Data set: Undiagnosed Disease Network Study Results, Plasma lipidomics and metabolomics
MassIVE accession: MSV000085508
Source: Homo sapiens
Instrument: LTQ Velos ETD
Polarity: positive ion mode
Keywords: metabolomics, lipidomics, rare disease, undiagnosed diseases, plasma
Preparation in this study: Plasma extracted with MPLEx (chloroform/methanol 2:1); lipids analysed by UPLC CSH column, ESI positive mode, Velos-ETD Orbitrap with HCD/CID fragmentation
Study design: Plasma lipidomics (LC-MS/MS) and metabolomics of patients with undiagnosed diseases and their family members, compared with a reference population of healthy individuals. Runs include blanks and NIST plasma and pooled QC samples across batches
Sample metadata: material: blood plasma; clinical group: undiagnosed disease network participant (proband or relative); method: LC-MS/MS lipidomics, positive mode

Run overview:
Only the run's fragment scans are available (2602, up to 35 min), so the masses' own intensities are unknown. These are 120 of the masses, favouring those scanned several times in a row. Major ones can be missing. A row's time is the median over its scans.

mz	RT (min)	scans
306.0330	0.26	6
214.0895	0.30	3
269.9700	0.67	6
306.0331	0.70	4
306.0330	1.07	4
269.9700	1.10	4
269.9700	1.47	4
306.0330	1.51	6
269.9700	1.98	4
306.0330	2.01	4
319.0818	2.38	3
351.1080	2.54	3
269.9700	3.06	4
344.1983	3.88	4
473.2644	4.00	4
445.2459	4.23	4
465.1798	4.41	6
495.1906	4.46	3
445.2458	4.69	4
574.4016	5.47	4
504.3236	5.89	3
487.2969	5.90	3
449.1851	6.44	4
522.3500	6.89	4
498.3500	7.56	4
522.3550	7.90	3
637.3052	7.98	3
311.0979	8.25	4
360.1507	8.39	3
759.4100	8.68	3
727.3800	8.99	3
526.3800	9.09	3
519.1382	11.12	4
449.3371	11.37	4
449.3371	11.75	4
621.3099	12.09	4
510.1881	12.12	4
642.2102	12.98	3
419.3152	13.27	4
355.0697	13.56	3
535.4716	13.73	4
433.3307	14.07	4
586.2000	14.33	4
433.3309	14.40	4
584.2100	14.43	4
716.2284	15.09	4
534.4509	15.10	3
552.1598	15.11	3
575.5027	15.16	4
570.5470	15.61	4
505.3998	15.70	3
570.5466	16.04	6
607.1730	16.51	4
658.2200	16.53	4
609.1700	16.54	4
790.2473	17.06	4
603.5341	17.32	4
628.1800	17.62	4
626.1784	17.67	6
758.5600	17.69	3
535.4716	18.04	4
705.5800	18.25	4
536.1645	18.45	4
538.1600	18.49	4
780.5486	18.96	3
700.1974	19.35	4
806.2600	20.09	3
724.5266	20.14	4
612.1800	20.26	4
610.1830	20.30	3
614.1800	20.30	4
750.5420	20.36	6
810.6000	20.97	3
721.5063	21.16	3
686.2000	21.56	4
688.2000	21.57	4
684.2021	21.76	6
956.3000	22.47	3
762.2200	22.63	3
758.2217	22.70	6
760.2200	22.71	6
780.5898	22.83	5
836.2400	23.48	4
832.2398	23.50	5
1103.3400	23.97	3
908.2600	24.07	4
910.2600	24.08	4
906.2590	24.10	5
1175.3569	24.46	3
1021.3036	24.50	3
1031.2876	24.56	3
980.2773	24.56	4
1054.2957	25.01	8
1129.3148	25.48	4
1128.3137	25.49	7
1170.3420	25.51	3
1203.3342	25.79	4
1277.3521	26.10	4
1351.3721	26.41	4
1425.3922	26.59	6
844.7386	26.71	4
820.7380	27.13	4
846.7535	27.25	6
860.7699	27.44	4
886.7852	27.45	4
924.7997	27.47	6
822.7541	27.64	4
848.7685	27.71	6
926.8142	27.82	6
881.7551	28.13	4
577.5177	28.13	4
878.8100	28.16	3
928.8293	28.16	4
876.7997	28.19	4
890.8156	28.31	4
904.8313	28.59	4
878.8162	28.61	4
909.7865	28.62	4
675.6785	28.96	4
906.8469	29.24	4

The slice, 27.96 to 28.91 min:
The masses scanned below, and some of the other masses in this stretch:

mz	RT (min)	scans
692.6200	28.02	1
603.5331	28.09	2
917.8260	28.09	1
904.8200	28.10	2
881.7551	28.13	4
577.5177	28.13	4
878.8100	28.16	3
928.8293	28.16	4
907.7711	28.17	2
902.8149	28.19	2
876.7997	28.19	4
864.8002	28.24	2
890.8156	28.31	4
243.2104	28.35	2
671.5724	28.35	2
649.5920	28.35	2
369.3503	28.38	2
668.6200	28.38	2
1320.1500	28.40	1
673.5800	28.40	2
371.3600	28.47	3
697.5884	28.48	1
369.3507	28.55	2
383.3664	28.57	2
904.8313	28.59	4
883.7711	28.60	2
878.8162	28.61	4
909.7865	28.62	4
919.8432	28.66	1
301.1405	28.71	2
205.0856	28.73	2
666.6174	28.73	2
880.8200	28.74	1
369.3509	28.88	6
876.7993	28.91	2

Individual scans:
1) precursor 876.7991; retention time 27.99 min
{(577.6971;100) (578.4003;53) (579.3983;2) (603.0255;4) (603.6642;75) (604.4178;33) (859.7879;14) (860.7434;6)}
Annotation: Best ion formula, uncertain: C55H106NO6+. A better scan would help confirm this.

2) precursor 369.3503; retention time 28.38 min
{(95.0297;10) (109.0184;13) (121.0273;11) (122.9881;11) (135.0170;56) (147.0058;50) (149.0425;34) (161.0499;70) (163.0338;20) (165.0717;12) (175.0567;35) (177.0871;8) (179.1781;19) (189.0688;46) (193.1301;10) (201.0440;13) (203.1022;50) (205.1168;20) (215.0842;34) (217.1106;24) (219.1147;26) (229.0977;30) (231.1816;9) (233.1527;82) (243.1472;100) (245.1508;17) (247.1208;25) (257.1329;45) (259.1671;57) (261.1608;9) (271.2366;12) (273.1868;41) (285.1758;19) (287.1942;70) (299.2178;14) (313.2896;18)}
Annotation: The ion is C27H45+. A better scan would help confirm this. Some main peaks are unassigned, so the spectrum may be mixed.

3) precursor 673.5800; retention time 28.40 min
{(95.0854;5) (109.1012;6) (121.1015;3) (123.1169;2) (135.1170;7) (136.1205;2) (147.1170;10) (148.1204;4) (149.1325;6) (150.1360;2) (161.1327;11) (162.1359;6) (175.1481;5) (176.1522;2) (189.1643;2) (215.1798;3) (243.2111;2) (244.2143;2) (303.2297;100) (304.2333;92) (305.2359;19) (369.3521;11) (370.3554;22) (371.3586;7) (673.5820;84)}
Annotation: The ion is C45H76NaO2+. What was isolated is the M+2 isotope of that ion.

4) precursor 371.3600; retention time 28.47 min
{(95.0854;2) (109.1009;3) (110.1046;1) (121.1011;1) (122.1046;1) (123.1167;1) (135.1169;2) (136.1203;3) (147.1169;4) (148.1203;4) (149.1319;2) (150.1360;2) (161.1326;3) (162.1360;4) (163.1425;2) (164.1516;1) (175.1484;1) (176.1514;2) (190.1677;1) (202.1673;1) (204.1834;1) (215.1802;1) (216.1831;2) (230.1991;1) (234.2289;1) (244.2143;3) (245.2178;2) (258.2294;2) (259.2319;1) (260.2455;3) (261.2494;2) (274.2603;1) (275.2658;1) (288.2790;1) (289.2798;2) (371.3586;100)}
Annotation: Fragments with one fitting formula: 161.1326 C12H17+, 147.1169 C11H15+, 135.1169 C10H15+, 123.1167 C9H15+, 121.1011 C9H13+, 109.1009 C8H13+, 95.0854 C7H11+.

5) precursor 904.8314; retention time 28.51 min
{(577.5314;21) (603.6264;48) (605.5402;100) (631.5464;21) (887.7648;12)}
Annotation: Best ion formula, uncertain: C57H110NO6+.

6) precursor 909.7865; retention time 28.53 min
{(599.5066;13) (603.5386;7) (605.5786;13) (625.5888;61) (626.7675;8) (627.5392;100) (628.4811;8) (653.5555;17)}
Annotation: The ion is C57H106NaO6+. A better scan would help confirm this.

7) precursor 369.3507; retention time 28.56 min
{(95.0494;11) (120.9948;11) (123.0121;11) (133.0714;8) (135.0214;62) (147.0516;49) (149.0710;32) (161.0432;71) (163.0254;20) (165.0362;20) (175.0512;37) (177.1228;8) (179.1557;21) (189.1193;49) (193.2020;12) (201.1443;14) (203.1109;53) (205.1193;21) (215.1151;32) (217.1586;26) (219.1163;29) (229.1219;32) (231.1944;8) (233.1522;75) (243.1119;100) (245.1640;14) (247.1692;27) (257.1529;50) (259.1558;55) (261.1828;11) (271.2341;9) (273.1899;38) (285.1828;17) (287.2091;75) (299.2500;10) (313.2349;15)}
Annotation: The ion is C27H45+. A better scan would help confirm this. Some main peaks are unassigned, so the spectrum may be mixed.

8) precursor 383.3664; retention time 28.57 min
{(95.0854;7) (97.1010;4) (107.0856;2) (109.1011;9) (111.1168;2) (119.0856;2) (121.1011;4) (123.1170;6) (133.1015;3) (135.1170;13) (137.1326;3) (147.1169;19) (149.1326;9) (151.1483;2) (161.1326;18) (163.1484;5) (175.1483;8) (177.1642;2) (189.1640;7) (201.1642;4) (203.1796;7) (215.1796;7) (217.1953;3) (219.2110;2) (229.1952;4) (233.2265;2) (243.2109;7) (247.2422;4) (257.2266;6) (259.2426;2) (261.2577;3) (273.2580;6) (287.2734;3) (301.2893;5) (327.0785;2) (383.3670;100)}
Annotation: The ion is C28H47+. (p = 1.00). Likely class: Steroids and steroid derivatives.
Fragment ions: 383.3670 C28H47+ precursor; 301.2893 C22H37+; 287.2734 C21H35+; 273.2580 C20H33+; 261.2577 C19H33+; 259.2426 C19H31+; 257.2266 C19H29+; 247.2422 C18H31+; 243.2109 C18H27+; 233.2265 C17H29+; 229.1952 C17H25+; 219.2110 C16H27+; 217.1953 C16H25+; 215.1796 C16H23+; 203.1796 C15H23+; 201.1642 C15H21+; 189.1640 C14H21+; 177.1642 C13H21+; 175.1483 C13H19+; 163.1484 C12H19+; 161.1326 C12H17+; 151.1483 C11H19+; 149.1326 C11H17+; 147.1169 C11H15+; 137.1326 C10H17+; 135.1170 C10H15+; 133.1015 C10H13+; 123.1170 C9H15+; 121.1011 C9H13+; 119.0856 C9H11+; 111.1168 C8H15+; 109.1011 C8H13+; 107.0856 C8H11+; 97.1010 C7H13+; 95.0854 C7H11+

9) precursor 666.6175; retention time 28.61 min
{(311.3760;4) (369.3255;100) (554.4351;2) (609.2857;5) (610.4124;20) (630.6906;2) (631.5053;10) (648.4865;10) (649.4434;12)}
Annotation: The ion is C45H80NO2+. A better scan would help confirm this. Some main peaks are unassigned, so the spectrum may be mixed.

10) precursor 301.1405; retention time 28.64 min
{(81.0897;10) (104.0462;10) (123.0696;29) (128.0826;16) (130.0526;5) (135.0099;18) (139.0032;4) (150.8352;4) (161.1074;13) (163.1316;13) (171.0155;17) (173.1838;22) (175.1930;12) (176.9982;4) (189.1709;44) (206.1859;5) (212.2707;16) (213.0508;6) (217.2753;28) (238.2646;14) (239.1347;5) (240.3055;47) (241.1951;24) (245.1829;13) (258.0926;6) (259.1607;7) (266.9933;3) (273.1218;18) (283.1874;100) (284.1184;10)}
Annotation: Best ion formula, uncertain: C16H22NaO4+. A better scan would help confirm this. Some main peaks are unassigned, so the spectrum may be mixed.

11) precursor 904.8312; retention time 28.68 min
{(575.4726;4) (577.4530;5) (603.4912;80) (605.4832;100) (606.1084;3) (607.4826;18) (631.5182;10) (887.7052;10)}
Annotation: Best ion formula, uncertain: C57H110NO6+. Some main peaks are unassigned, so the spectrum may be mixed.

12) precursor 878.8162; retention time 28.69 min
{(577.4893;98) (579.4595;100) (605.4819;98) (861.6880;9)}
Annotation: Best ion formula, uncertain: C55H108NO6+. Some main peaks are unassigned, so the spectrum may be mixed.

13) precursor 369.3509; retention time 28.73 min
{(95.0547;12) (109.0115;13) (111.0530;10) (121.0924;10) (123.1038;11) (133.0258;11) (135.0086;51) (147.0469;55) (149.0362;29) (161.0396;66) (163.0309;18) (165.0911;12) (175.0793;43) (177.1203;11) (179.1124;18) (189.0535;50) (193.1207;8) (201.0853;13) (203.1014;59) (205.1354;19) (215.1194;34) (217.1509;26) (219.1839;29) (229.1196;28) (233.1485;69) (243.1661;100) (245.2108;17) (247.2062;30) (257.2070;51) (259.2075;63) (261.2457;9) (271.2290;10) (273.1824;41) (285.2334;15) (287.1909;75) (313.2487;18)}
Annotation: The ion is C27H45+. A better scan would help confirm this. Some main peaks are unassigned, so the spectrum may be mixed.

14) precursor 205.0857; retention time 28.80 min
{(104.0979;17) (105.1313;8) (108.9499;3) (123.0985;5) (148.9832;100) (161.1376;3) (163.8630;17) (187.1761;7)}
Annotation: Best ion formula, uncertain: C12H13O3+. Some main peaks are unassigned, so the spectrum may be mixed.

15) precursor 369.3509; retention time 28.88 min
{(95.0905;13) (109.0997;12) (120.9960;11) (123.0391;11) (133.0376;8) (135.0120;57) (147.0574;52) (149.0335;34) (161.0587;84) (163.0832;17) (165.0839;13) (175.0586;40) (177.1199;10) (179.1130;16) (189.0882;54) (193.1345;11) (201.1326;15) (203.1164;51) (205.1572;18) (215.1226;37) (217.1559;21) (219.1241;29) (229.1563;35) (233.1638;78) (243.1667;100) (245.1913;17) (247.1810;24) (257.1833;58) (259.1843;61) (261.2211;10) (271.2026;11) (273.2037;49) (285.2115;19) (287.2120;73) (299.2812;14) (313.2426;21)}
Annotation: The ion is C27H45+. A better scan would help confirm this. Some main peaks are unassigned, so the spectrum may be mixed.

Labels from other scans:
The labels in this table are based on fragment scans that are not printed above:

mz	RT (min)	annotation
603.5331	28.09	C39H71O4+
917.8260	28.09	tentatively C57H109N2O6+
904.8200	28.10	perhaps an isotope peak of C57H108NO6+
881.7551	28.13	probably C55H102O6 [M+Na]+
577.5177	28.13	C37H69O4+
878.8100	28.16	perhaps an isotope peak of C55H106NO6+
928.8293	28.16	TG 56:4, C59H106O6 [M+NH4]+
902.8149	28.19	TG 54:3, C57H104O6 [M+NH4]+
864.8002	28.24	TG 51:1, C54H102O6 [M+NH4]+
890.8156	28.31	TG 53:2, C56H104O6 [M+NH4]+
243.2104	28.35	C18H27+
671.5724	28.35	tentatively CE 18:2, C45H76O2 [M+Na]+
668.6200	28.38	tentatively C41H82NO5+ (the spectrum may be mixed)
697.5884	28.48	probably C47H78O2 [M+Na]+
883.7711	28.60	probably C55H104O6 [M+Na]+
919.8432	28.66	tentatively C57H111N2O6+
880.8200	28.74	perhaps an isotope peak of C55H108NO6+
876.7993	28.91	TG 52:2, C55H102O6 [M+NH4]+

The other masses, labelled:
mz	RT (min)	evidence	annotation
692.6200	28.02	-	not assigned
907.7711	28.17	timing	probably [M+Na]+ of the molecule that gives 902.8149 (TG 54:3)
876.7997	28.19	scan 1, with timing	probably [M+NH4]+ of the molecule that gives 881.7551 (C55H102O6)
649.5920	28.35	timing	probably [M+H]+ of the molecule that gives 671.5724 (tentatively CE 18:2)
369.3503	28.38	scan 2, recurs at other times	probably C27H45+ (the spectrum may be mixed) (perhaps background, or a peak's tail)
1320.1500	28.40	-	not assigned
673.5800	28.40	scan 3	perhaps an isotope peak of C45H76NaO2+
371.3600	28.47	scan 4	not assigned
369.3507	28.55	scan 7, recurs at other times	probably C27H45+ (the spectrum may be mixed) (perhaps background, or a peak's tail)
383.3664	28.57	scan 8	C28H47+
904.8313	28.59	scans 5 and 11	tentatively C57H110NO6+
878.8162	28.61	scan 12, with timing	probably [M+NH4]+ of the molecule that gives 883.7711 (C55H104O6)
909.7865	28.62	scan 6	probably C57H106NaO6+
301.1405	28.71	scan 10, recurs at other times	tentatively C16H22NaO4+ (the spectrum may be mixed) (perhaps background, or a peak's tail)
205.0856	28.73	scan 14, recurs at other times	tentatively C12H13O3+ (the spectrum may be mixed) (perhaps background, or a peak's tail)
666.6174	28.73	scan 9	probably C45H80NO2+ (the spectrum may be mixed)
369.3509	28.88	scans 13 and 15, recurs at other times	probably C27H45+ (the spectrum may be mixed) (perhaps background, or a peak's tail)

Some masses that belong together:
- At 28.13 min, 2 masses probably come from one molecule, C55H102O6: 881.7551 [M+Na]+ and 876.7997 [M+NH4]+.
- At 28.19 min, 2 masses probably come from one molecule, TG 54:3 (C57H104O6): 902.8149 [M+NH4]+ and 907.7711 [M+Na]+.
- At 28.35 min, 2 masses probably come from one molecule, tentatively CE 18:2 (C45H76O2): 671.5724 [M+Na]+ and 649.5920 [M+H]+.
- At 28.60 min, 2 masses probably come from one molecule, C55H104O6: 883.7711 [M+Na]+ and 878.8162 [M+NH4]+.